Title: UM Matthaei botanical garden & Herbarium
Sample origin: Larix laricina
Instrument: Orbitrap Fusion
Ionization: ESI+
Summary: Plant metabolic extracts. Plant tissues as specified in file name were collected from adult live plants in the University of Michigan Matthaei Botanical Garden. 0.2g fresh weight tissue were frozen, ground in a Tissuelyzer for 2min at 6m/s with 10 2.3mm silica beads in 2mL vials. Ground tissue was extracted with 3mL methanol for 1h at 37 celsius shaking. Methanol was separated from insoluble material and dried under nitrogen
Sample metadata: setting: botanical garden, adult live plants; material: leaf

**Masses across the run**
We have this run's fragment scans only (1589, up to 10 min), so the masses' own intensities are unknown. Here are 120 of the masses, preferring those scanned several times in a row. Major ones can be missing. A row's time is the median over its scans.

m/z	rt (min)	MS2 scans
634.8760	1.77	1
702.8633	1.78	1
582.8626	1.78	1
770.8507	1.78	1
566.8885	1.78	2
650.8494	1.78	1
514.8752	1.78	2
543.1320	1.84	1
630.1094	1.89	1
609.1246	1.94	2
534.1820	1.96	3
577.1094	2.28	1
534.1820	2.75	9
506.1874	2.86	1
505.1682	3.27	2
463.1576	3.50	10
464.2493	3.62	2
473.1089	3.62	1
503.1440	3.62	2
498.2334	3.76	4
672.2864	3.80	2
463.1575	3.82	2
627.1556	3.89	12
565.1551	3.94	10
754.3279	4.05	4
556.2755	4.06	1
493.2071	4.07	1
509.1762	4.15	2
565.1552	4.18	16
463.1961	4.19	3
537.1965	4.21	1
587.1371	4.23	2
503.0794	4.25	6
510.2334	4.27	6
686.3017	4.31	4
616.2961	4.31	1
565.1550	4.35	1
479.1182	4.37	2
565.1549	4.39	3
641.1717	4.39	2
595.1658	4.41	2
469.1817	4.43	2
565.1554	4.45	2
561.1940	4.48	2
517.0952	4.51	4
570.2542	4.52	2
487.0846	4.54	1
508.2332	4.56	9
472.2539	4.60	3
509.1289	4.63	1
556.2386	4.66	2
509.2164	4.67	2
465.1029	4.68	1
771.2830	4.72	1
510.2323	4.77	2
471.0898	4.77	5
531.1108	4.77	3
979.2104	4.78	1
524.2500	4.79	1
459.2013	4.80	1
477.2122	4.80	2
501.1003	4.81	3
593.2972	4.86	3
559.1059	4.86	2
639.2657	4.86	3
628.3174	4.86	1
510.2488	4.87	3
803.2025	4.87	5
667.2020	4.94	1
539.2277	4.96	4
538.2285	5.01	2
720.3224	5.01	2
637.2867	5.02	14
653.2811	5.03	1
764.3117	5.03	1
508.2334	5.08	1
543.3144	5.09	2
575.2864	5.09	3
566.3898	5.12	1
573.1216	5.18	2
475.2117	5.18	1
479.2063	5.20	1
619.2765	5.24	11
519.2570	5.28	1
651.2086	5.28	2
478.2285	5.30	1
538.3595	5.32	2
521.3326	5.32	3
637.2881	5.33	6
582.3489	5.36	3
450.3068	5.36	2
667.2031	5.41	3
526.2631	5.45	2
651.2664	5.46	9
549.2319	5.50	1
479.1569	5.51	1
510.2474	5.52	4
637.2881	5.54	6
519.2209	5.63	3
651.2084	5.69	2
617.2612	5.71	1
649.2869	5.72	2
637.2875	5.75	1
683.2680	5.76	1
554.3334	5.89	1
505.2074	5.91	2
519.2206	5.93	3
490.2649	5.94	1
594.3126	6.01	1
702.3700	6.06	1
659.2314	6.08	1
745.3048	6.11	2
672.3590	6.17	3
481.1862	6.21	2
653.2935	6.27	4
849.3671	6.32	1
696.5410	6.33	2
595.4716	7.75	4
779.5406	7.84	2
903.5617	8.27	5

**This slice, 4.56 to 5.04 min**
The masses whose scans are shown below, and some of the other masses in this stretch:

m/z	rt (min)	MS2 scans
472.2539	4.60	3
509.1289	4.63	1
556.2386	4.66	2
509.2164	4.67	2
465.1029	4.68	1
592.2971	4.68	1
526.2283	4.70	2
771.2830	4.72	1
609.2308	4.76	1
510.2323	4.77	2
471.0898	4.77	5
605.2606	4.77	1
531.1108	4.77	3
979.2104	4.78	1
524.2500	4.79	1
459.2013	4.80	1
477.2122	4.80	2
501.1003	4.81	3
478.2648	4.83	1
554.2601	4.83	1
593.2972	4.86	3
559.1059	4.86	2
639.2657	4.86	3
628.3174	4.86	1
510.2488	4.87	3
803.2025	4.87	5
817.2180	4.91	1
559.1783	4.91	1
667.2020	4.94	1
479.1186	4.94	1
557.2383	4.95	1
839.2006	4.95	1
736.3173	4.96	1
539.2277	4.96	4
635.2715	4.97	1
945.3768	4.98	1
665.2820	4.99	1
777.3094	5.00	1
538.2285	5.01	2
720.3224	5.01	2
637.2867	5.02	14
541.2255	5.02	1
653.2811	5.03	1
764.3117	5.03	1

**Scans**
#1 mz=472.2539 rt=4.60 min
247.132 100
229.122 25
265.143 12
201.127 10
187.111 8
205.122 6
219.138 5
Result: Likely formula C23H34O9 ([M+NH4]+, ion C23H38NO9+). Confidence 0.97. Likely class: Prenol lipids.
Peaks: 187.111: C13H15O+; 201.127: C14H17O+; 205.122: C13H17O2+; 219.138: C14H19O2+; 229.122: C15H17O2+; 247.132: C15H19O3+; 265.143: C15H21O4+

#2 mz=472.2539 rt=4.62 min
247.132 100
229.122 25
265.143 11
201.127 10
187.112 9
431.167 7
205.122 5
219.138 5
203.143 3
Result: Likely formula C23H34O9 ([M+NH4]+, ion C23H38NO9+). Confidence 0.97. Likely class: Prenol lipids.
Peaks: 187.112: C13H15O+; 201.127: C14H17O+; 205.122: C13H17O2+; 219.138: C14H19O2+; 229.122: C15H17O2+; 247.132: C15H19O3+; 265.143: C15H21O4+

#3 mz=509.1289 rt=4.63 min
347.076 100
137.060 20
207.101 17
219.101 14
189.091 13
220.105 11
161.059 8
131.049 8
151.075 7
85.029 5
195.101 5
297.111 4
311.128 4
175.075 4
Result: Tentatively Syringetin-3-O-glucoside, COc1cc(-c2oc3cc(O)cc(O)c3c(=O)c2OC2OC(CO)C(O)C(O)C2O)cc(OC)c1O or a related isomer (C23H24O13, [M+H]+). Confidence 0.55.
Peaks: 85.029: C4H5O2+; 131.049: C9H7O+; 137.060: C8H9O2+; 151.075: C9H11O2+; 161.059: C10H9O2+; 189.091: C12H13O2+; 195.101: C11H15O3+; 207.101: C12H15O3+; 219.101: C13H15O3+; 297.111: C18H17O4+; 347.076: C17H15O8+
Candidates for C23H24O13 [M+H]+, with the chance of each: 0.16 Syringetin-3-O-glucoside, COc1cc(-c2oc3cc(O)cc(O)c3c(=O)c2OC2OC(CO)C(O)C(O)C2O)cc(OC)c1O; 0.84 something else

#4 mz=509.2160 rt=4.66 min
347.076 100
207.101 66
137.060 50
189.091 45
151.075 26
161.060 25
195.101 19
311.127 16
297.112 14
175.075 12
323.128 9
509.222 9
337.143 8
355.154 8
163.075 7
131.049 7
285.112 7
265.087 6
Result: Likely formula C29H32O8 ([M+H]+, ion C29H33O8+). Confidence 0.82.
Peaks: 131.049: C9H7O+; 137.060: C8H9O2+; 151.075: C9H11O2+; 161.060: C10H9O2+; 163.075: C10H11O2+; 175.075: C11H11O2+; 189.091: C12H13O2+; 195.101: C11H15O3+; 207.101: C12H15O3+; 265.087: C17H13O3+; 285.112: C17H17O4+; 297.112: C18H17O4+; 311.127: C19H19O4+; 323.128: C20H19O4+; 337.143: C21H21O4+; 347.076: C17H15O8+; 355.154: C21H23O5+; 509.222: C29H33O8+ (precursor)

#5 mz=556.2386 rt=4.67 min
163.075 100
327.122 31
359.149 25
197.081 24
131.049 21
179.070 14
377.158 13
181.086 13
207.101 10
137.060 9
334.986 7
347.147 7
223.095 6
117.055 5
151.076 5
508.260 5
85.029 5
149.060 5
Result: Likely formula C26H34O12 ([M+NH4]+, ion C26H38NO12+). Confidence 0.96. Likely class: Lignan glycosides.
Peaks: 85.029: C4H5O2+; 117.055: C5H9O3+; 131.049: C9H7O+; 137.060: C8H9O2+; 149.060: C9H9O2+; 151.076: C9H11O2+; 163.075: C10H11O2+; 179.070: C10H11O3+; 181.086: C10H13O3+; 197.081: C10H13O4+; 207.101: C12H15O3+; 359.149: C20H23O6+; 377.158: C20H25O7+

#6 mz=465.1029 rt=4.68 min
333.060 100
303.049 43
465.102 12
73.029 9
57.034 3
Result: Putatively Qercetin3'-glucoside (C21H20O12, [M+H]+): O=c1c(O)c(-c2ccc(O)c(OC3OC(CO)C(O)C(O)C3O)c2)oc2cc(O)cc(O)c12 Regioisomers cannot be ruled out by MS2. (Phenylpropanoids and polyketides / Flavonoids).
Peaks: 57.034: C3H5O+; 73.029: C3H5O2+; 303.049: C15H11O7+; 333.060: C16H13O8+; 465.102: C21H21O12+ (precursor)

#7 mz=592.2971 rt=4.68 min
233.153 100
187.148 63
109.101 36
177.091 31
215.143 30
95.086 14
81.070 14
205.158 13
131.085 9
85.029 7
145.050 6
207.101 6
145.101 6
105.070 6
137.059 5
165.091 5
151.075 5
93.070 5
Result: Likely formula C27H42O13 ([M+NH4]+, ion C27H46NO13+). Confidence 0.93. Likely class: Prenol lipids.
Peaks: 81.070: C6H9+; 85.029: C4H5O2+; 93.070: C7H9+; 95.086: C7H11+; 105.070: C8H9+; 109.101: C8H13+; 131.085: C10H11+; 137.059: C8H9O2+; 145.050: C6H9O4+; 145.101: C11H13+; 151.075: C9H11O2+; 165.091: C10H13O2+; 177.091: C11H13O2+; 187.148: C14H19+; 205.158: C14H21O+; 207.101: C12H15O3+; 215.143: C15H19O+; 233.153: C15H21O2+

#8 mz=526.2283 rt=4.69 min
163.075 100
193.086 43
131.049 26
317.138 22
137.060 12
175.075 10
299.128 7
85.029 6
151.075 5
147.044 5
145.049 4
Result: Likely formula C25H32O11 ([M+NH4]+, ion C25H36NO11+). Confidence 0.99.
Peaks: 85.029: C4H5O2+; 131.049: C9H7O+; 137.060: C8H9O2+; 147.044: C9H7O2+; 151.075: C9H11O2+; 163.075: C10H11O2+; 175.075: C11H11O2+; 193.086: C11H13O3+; 299.128: C18H19O4+; 317.138: C18H21O5+
Candidates for C25H32O11 [M+NH4]+, with the chance of each: 0.06 4,7'-Epoxy-3'-methoxy-4',5,9,9'-lignanetetrol 9'-glucoside, COc1cc(C2Oc3c(O)cc(CCCO)cc3C2COC2OC(CO)C(O)C(O)C2O)ccc1O; 0.04 COc1cc(C2Oc3cc(CCCO)ccc3OC2COC2OC(CO)C(O)C(O)C2O)ccc1O (in silico); 0.90 something else

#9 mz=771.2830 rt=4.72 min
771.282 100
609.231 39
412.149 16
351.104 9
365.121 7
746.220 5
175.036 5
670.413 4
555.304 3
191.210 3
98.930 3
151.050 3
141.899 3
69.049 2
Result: Likely formula C37H48O16 ([M+Na]+, ion C37H48NaO16+). Confidence 0.96.
Peaks: 175.036: C8H8NaO3+; 351.104: C15H20NaO8+; 365.121: C16H22NaO8+; 412.149: C21H25NaO7+•; 609.231: C31H38NaO11+; 771.282: C37H48NaO16+ (precursor)
Candidates for C37H48O16 [M+Na]+, with the chance of each: 0.13 COc1cc(C(O)C(CO)Oc2c(OC)cc(C3Oc4c(OC)cc(CCCO)cc4C3CO)cc2OC)ccc1OC1OC(CO)C(O)C(O)C1O (in silico); 0.07 COc1cc(CC2COC(c3cc(OC)c(OC(CO)C(O)c4ccc(OC5OC(CO)C(O)C(O)C5O)c(OC)c4)c(OC)c3)C2CO)ccc1O (in silico); 0.80 something else

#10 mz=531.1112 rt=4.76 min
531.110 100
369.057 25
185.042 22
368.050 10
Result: Likely Syringetin-3-O-glucoside, COc1cc(-c2oc3cc(O)cc(O)c3c(=O)c2OC2OC(CO)C(O)C(O)C2O)cc(OC)c1O or a close isomer (C23H24O13, [M+Na]+). Confidence 0.83. Likely class: Flavonoids.
Peaks: 185.042: C6H10NaO5+; 368.050: C17H13NaO8+•; 369.057: C17H14NaO8+; 531.110: C23H24NaO13+ (precursor)
Candidates for C23H24O13 [M+Na]+, with the chance of each: 0.08 Syringetin-3-O-glucoside, COc1cc(-c2oc3cc(O)cc(O)c3c(=O)c2OC2OC(CO)C(O)C(O)C2O)cc(OC)c1O; 0.04 eupatolitin 3-glucoside, COc1cc2oc(-c3ccc(O)c(O)c3)c(OC3OC(CO)C(O)C(O)C3O)c(=O)c2c(O)c1OC; 0.88 something else

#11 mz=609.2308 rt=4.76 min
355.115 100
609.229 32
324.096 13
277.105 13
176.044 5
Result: Likely formula C31H38O11 ([M+Na]+, ion C31H38NaO11+). Confidence 0.97.
Peaks: 277.105: C13H18NaO5+; 324.096: C17H17NaO5+•; 355.115: C18H20NaO6+; 609.229: C31H38NaO11+ (precursor)

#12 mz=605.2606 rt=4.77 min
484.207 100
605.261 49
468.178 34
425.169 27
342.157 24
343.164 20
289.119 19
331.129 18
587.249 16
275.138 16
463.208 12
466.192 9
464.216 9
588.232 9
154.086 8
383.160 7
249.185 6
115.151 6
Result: Candidate ion formulas, none certain: C23H47N2O12P2+, score 0.58; C32H37N4O8+, score 0.38. If right, neutral C23H46N2O12P2, [M+H]+. Assuming C23H47N2O12P2+: assigned product ions: 588.232 C23H44NO12P2+, 587.249 C23H45N2O11P2+, 484.207 C16H40NO11P2+, 464.216 C17H40NO9P2+, 463.208 C21H36O9P+, 343.164 C12H28N2O7P+, 342.157 C16H24NO7+, 331.129 C17H19N2O5+, 275.138 C8H24N2O6P+, 249.185 C16H25O2+, 154.086 C8H12NO2+. Neutral losses: H2O to 587.249.

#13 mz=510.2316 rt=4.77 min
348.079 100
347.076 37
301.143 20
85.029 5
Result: Ion formula probably C25H36NO10+. A better scan would help confirm this. Much of the strong signal is not assigned to this ion.

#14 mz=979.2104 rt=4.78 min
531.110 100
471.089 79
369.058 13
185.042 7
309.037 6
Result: Ion formula probably C44H44NaO24+. Much of the strong signal is not assigned to this ion.

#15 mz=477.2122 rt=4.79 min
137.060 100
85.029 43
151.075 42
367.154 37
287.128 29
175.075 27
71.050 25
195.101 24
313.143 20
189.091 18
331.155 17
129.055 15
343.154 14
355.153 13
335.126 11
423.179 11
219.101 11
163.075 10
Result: Likely formula C25H32O9 ([M+H]+, ion C25H33O9+). Confidence 0.85.
Peaks: 71.050: C4H7O+; 85.029: C4H5O2+; 129.055: C6H9O3+; 137.060: C8H9O2+; 151.075: C9H11O2+; 163.075: C10H11O2+; 175.075: C11H11O2+; 189.091: C12H13O2+; 195.101: C11H15O3+; 219.101: C13H15O3+; 287.128: C17H19O4+; 313.143: C19H21O4+; 331.155: C19H23O5+; 343.154: C20H23O5+; 355.153: C21H23O5+; 367.154: C22H23O5+; 423.179: C25H27O6+ (3 H2O lost)

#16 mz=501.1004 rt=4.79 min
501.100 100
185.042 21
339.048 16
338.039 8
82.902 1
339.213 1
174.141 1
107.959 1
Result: Tentatively Isorhamnetin-3-O-glucoside, COc1cc(-c2oc3cc(O)cc(O)c3c(=O)c2OC2OC(CO)C(O)C(O)C2O)ccc1O or a related isomer (C22H22O12, [M+Na]+). Confidence 0.65.
Peaks: 185.042: C6H10NaO5+; 338.039: C16H11NaO7+•; 339.048: C16H12NaO7+; 501.100: C22H22NaO12+ (precursor)

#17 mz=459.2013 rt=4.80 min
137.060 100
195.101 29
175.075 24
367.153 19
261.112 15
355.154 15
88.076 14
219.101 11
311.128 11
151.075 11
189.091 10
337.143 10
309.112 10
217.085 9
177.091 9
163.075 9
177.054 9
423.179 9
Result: Appears at about the same time as scan 15, and the two masses fit one molecule, C25H32O9, as [M+H]+ there and [M+H-H2O]+ here. The ion is then C25H31O8+.
Peaks: 137.060: C8H9O2+; 151.075: C9H11O2+; 163.075: C10H11O2+; 175.075: C11H11O2+; 177.054: C10H9O3+; 177.091: C11H13O2+; 189.091: C12H13O2+; 195.101: C11H15O3+; 217.085: C13H13O3+; 219.101: C13H15O3+; 261.112: C15H17O4+; 309.112: C19H17O4+; 311.128: C19H19O4+; 337.143: C21H21O4+; 355.154: C21H23O5+; 367.153: C22H23O5+ (C3H8O3 lost); 423.179: C25H27O6+ (2 H2O lost)

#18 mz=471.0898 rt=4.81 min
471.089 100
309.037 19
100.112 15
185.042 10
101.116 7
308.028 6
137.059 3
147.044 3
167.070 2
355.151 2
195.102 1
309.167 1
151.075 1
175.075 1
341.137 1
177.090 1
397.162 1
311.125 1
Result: Tentatively Kaempferol-3-O-glucoside, O=c1c(OC2OC(CO)C(O)C(O)C2O)c(-c2ccc(O)cc2)oc2cc(O)cc(O)c12 or a related isomer (C21H20O11, [M+Na]+). Confidence 0.69. Likely class: Flavonoids.
Peaks: 137.059: C8H9O2+; 147.044: C9H7O2+; 151.075: C9H11O2+; 167.070: C9H11O3+; 175.075: C11H11O2+; 185.042: C6H10NaO5+; 195.102: C11H15O3+; 308.028: C15H9NaO6+•; 309.037: C15H10NaO6+; 471.089: C21H20NaO11+ (precursor)

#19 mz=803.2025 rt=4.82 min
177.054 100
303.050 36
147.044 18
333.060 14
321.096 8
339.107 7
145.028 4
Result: Ion formula C37H39O20+; adduct and structure open. Confidence 0.99. Likely class: Flavonoids.
Peaks: 145.028: C9H5O2+; 147.044: C9H7O2+; 177.054: C10H9O3+; 303.050: C15H11O7+; 321.096: C16H17O7+; 333.060: C16H13O8+; 339.107: C16H19O8+

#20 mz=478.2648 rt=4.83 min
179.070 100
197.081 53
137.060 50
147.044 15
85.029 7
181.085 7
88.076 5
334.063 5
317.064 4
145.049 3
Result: Likely formula C22H36O10 ([M+NH4]+, ion C22H40NO10+). A better scan would help confirm this. Confidence 0.88.
Peaks: 85.029: C4H5O2+; 137.060: C8H9O2+; 147.044: C9H7O2+; 179.070: C10H11O3+; 181.085: C10H13O3+; 197.081: C10H13O4+

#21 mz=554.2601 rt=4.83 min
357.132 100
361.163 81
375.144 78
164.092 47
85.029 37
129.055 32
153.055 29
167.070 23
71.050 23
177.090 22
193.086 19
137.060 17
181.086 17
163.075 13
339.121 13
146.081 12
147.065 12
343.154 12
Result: Ion formula probably C27H40NO11+. Confidence 0.90.
Peaks: 71.050: C4H7O+; 85.029: C4H5O2+; 129.055: C6H9O3+; 137.060: C8H9O2+; 147.065: C6H11O4+; 153.055: C8H9O3+; 163.075: C10H11O2+; 164.092: C6H14NO4+; 167.070: C9H11O3+; 177.090: C11H13O2+; 181.086: C10H13O3+; 193.086: C11H13O3+; 343.154: C20H23O5+; 361.163: C20H25O6+; 375.144: C20H23O7+

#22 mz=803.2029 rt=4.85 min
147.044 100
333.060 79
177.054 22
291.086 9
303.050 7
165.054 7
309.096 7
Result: Ion formula C37H39O20+; adduct and structure open. Confidence 0.99. Likely class: Flavonoids.
Peaks: 147.044: C9H7O2+; 165.054: C9H9O3+; 177.054: C10H9O3+; 291.086: C15H15O6+; 303.050: C15H11O7+; 309.096: C15H17O7+; 333.060: C16H13O8+

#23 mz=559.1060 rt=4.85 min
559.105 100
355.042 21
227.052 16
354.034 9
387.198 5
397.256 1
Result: Tentatively Laricitrin 3-(6''-acetylglucoside), COc1cc(-c2oc3cc(O)cc(O)c3c(=O)c2OC2OC(COC(C)=O)C(O)C(O)C2O)cc(O)c1O or a related isomer (C24H24O14, [M+Na]+). Confidence 0.52. Likely class: Flavonoids.
Peaks: 227.052: C8H12NaO6+; 354.034: C16H11NaO8+•; 355.042: C16H12NaO8+; 559.105: C24H24NaO14+ (precursor)
Candidates for C24H24O14 [M+Na]+, with the chance of each: 0.13 Laricitrin 3-(6''-acetylglucoside), COc1cc(-c2oc3cc(O)cc(O)c3c(=O)c2OC2OC(COC(C)=O)C(O)C(O)C2O)cc(O)c1O; 0.03 COc1c(O)cc2oc(-c3ccc(O)c(O)c3)c(OC3OC(CO)C(O)C(O)C3OC(C)=O)c(=O)c2c1O; 0.84 something else

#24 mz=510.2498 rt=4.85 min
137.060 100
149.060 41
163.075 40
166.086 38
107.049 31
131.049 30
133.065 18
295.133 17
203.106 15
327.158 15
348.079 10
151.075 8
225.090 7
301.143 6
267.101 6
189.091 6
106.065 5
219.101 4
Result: Likely formula C29H35NO7 ([M+H]+, ion C29H36NO7+). Confidence 0.90.
Peaks: 106.065: C7H8N+; 107.049: C7H7O+; 131.049: C9H7O+; 133.065: C9H9O+; 137.060: C8H9O2+; 149.060: C9H9O2+; 151.075: C9H11O2+; 163.075: C10H11O2+; 166.086: C9H12NO2+; 189.091: C12H13O2+; 203.106: C13H15O2+; 225.090: C15H13O2+; 267.101: C17H15O3+; 295.133: C19H19O3+; 301.143: C18H21O4+; 327.158: C20H23O4+
Candidates for C29H35NO7 [M+H]+, with the chance of each: 0.22 COc1cc(CC(CO)C(COC(=O)CC(N)c2ccccc2)Cc2ccc(O)c(OC)c2)ccc1O (in silico); 0.78 something else

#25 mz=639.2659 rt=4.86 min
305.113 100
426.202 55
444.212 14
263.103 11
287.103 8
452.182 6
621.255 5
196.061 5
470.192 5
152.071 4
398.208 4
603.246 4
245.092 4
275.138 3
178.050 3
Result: Formula C35H37F3N2O6 ([M+H]+), rings plus double bonds: 17. No structure assigned.
Peaks: 152.071: C8H10NO2+; 196.061: C9H10NO4+; 263.103: C13H15N2O4+; 398.208: C25H27F3N+; 603.246: C35H34F3N2O4+ (2 H2O lost); 621.255: C35H36F3N2O5+ (H2O lost)

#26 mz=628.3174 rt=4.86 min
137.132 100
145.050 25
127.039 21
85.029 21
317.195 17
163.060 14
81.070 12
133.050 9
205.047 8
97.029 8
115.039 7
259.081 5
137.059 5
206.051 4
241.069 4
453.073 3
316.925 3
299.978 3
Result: Likely formula C27H46O15 ([M+NH4]+, ion C27H50NO15+). Confidence 0.95.
Peaks: 81.070: C6H9+; 85.029: C4H5O2+; 97.029: C5H5O2+; 115.039: C5H7O3+; 127.039: C6H7O3+; 133.050: C5H9O4+; 137.059: C8H9O2+; 137.132: C10H17+; 145.050: C6H9O4+; 163.060: C6H11O5+; 259.081: C11H15O7+; 317.195: C16H29O6+

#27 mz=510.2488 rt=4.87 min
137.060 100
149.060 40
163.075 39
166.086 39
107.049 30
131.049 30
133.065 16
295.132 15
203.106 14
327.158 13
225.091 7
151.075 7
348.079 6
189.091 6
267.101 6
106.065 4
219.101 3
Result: Likely formula C29H35NO7 ([M+H]+, ion C29H36NO7+). Confidence 0.90.
Peaks: 106.065: C7H8N+; 107.049: C7H7O+; 131.049: C9H7O+; 133.065: C9H9O+; 137.060: C8H9O2+; 149.060: C9H9O2+; 151.075: C9H11O2+; 163.075: C10H11O2+; 166.086: C9H12NO2+; 189.091: C12H13O2+; 203.106: C13H15O2+; 225.091: C15H13O2+; 267.101: C17H15O3+; 295.132: C19H19O3+; 327.158: C20H23O4+
Candidates for C29H35NO7 [M+H]+, with the chance of each: 0.22 COc1cc(CC(CO)C(COC(=O)CC(N)c2ccccc2)Cc2ccc(O)c(OC)c2)ccc1O (in silico); 0.78 something else

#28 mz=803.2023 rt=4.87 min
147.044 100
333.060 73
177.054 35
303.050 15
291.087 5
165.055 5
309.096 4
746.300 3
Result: Likely formula C37H38O20 ([M+H]+, ion C37H39O20+). Confidence 0.95.
Peaks: 147.044: C9H7O2+; 165.055: C9H9O3+; 177.054: C10H9O3+; 291.087: C15H15O6+; 303.050: C15H11O7+; 333.060: C16H13O8+

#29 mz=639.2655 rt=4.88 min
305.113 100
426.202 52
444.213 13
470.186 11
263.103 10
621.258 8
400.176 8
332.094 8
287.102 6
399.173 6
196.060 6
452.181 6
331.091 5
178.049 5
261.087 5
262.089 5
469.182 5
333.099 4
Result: Level 4: C35H37F3N2O6 | [M+H]+.
Peaks: 178.049: C9H8NO3+; 196.060: C9H10NO4+; 261.087: C13H13N2O4+; 287.102: C15H15N2O4+; 400.176: C22H26NO6+; 621.258: C35H36F3N2O5+ (H2O lost)

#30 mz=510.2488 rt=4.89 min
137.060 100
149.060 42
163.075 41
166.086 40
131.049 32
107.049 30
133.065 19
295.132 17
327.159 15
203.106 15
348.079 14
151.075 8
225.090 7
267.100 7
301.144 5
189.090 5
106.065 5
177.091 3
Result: Likely formula C29H35NO7 ([M+H]+, ion C29H36NO7+). Confidence 0.90.
Peaks: 106.065: C7H8N+; 107.049: C7H7O+; 131.049: C9H7O+; 133.065: C9H9O+; 137.060: C8H9O2+; 149.060: C9H9O2+; 151.075: C9H11O2+; 163.075: C10H11O2+; 166.086: C9H12NO2+; 189.090: C12H13O2+; 203.106: C13H15O2+; 225.090: C15H13O2+; 267.100: C17H15O3+; 295.132: C19H19O3+; 301.144: C18H21O4+; 327.159: C20H23O4+
Candidates for C29H35NO7 [M+H]+, with the chance of each: 0.22 COc1cc(CC(CO)C(COC(=O)CC(N)c2ccccc2)Cc2ccc(O)c(OC)c2)ccc1O (in silico); 0.78 something else

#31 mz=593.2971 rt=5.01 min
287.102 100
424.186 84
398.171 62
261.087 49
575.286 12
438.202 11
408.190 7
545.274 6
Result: Ion formula probably C32H41N4O7+. Confidence 0.50.
Peaks: 261.087: C13H13N2O4+; 287.102: C15H15N2O4+; 398.171: C21H24N3O5+; 408.190: C23H26N3O4+; 424.186: C23H26N3O5+; 438.202: C24H28N3O5+; 545.274: C31H37N4O5+ (CH4O2 lost); 575.286: C32H39N4O6+ (H2O lost)

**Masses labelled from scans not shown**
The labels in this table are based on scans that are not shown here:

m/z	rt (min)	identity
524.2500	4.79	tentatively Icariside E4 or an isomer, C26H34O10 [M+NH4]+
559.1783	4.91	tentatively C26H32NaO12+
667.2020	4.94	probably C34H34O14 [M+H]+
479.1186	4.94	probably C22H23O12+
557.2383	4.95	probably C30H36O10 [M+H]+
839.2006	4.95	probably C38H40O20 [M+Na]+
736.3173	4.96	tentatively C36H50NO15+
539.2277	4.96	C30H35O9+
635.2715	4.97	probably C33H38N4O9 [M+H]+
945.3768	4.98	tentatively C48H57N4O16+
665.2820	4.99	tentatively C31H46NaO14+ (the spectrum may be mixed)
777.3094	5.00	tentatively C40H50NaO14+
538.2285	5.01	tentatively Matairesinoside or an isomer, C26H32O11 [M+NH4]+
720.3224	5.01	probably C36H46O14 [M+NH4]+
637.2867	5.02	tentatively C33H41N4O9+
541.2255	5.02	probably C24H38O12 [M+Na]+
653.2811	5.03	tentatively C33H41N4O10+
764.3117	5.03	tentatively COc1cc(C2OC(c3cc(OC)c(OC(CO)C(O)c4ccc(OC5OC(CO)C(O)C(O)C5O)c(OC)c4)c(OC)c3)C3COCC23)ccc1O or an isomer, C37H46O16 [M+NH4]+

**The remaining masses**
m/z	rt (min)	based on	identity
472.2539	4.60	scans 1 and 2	probably C23H34O9 [M+NH4]+
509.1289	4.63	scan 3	tentatively Syringetin-3-O-glucoside or an isomer, C23H24O13 [M+H]+
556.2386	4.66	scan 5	probably C26H34O12 [M+NH4]+
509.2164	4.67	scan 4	probably C29H32O8 [M+H]+
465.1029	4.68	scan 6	putatively Qercetin3'-glucoside or an isomer, C21H20O12 [M+H]+
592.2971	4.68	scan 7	probably C27H42O13 [M+NH4]+
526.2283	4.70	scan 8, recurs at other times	probably C25H32O11 [M+NH4]+ (perhaps background, or a peak's tail)
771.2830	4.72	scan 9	probably C37H48O16 [M+Na]+
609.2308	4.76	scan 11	probably C31H38O11 [M+Na]+
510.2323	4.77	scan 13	tentatively C25H36NO10+ (the spectrum may be mixed)
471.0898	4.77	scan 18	tentatively Kaempferol-3-O-glucoside or an isomer, C21H20O11 [M+Na]+
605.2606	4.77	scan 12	unknown
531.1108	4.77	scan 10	likely Syringetin-3-O-glucoside or an isomer, C23H24O13 [M+Na]+
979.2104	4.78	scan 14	tentatively C44H44NaO24+ (the spectrum may be mixed)
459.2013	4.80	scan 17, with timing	probably [M+H-H2O]+ of the molecule that gives 477.2122 (C25H32O9)
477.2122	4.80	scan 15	probably C25H32O9 [M+H]+
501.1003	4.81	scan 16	tentatively Isorhamnetin-3-O-glucoside or an isomer, C22H22O12 [M+Na]+
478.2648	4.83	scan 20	probably C22H36O10 [M+NH4]+
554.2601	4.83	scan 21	tentatively C27H40NO11+
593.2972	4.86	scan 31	tentatively C32H41N4O7+
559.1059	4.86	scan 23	tentatively Laricitrin 3-(6''-acetylglucoside) or an isomer, C24H24O14 [M+Na]+
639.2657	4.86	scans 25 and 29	probably C35H37F3N2O6 [M+H]+
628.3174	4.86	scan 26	probably C27H46O15 [M+NH4]+
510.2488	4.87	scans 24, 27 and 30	probably C29H35NO7 [M+H]+
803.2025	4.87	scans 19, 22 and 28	probably C37H38O20 [M+H]+
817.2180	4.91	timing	probably [M+H]+ of the molecule that gives 839.2006 (C38H40O20)

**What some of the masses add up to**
- At 4.80 min, 2 masses probably come from one molecule, C25H32O9: 477.2122 [M+H]+ and 459.2013 [M+H-H2O]+.
- At 4.95 min, 2 masses probably come from one molecule, C38H40O20: 839.2006 [M+Na]+ and 817.2180 [M+H]+.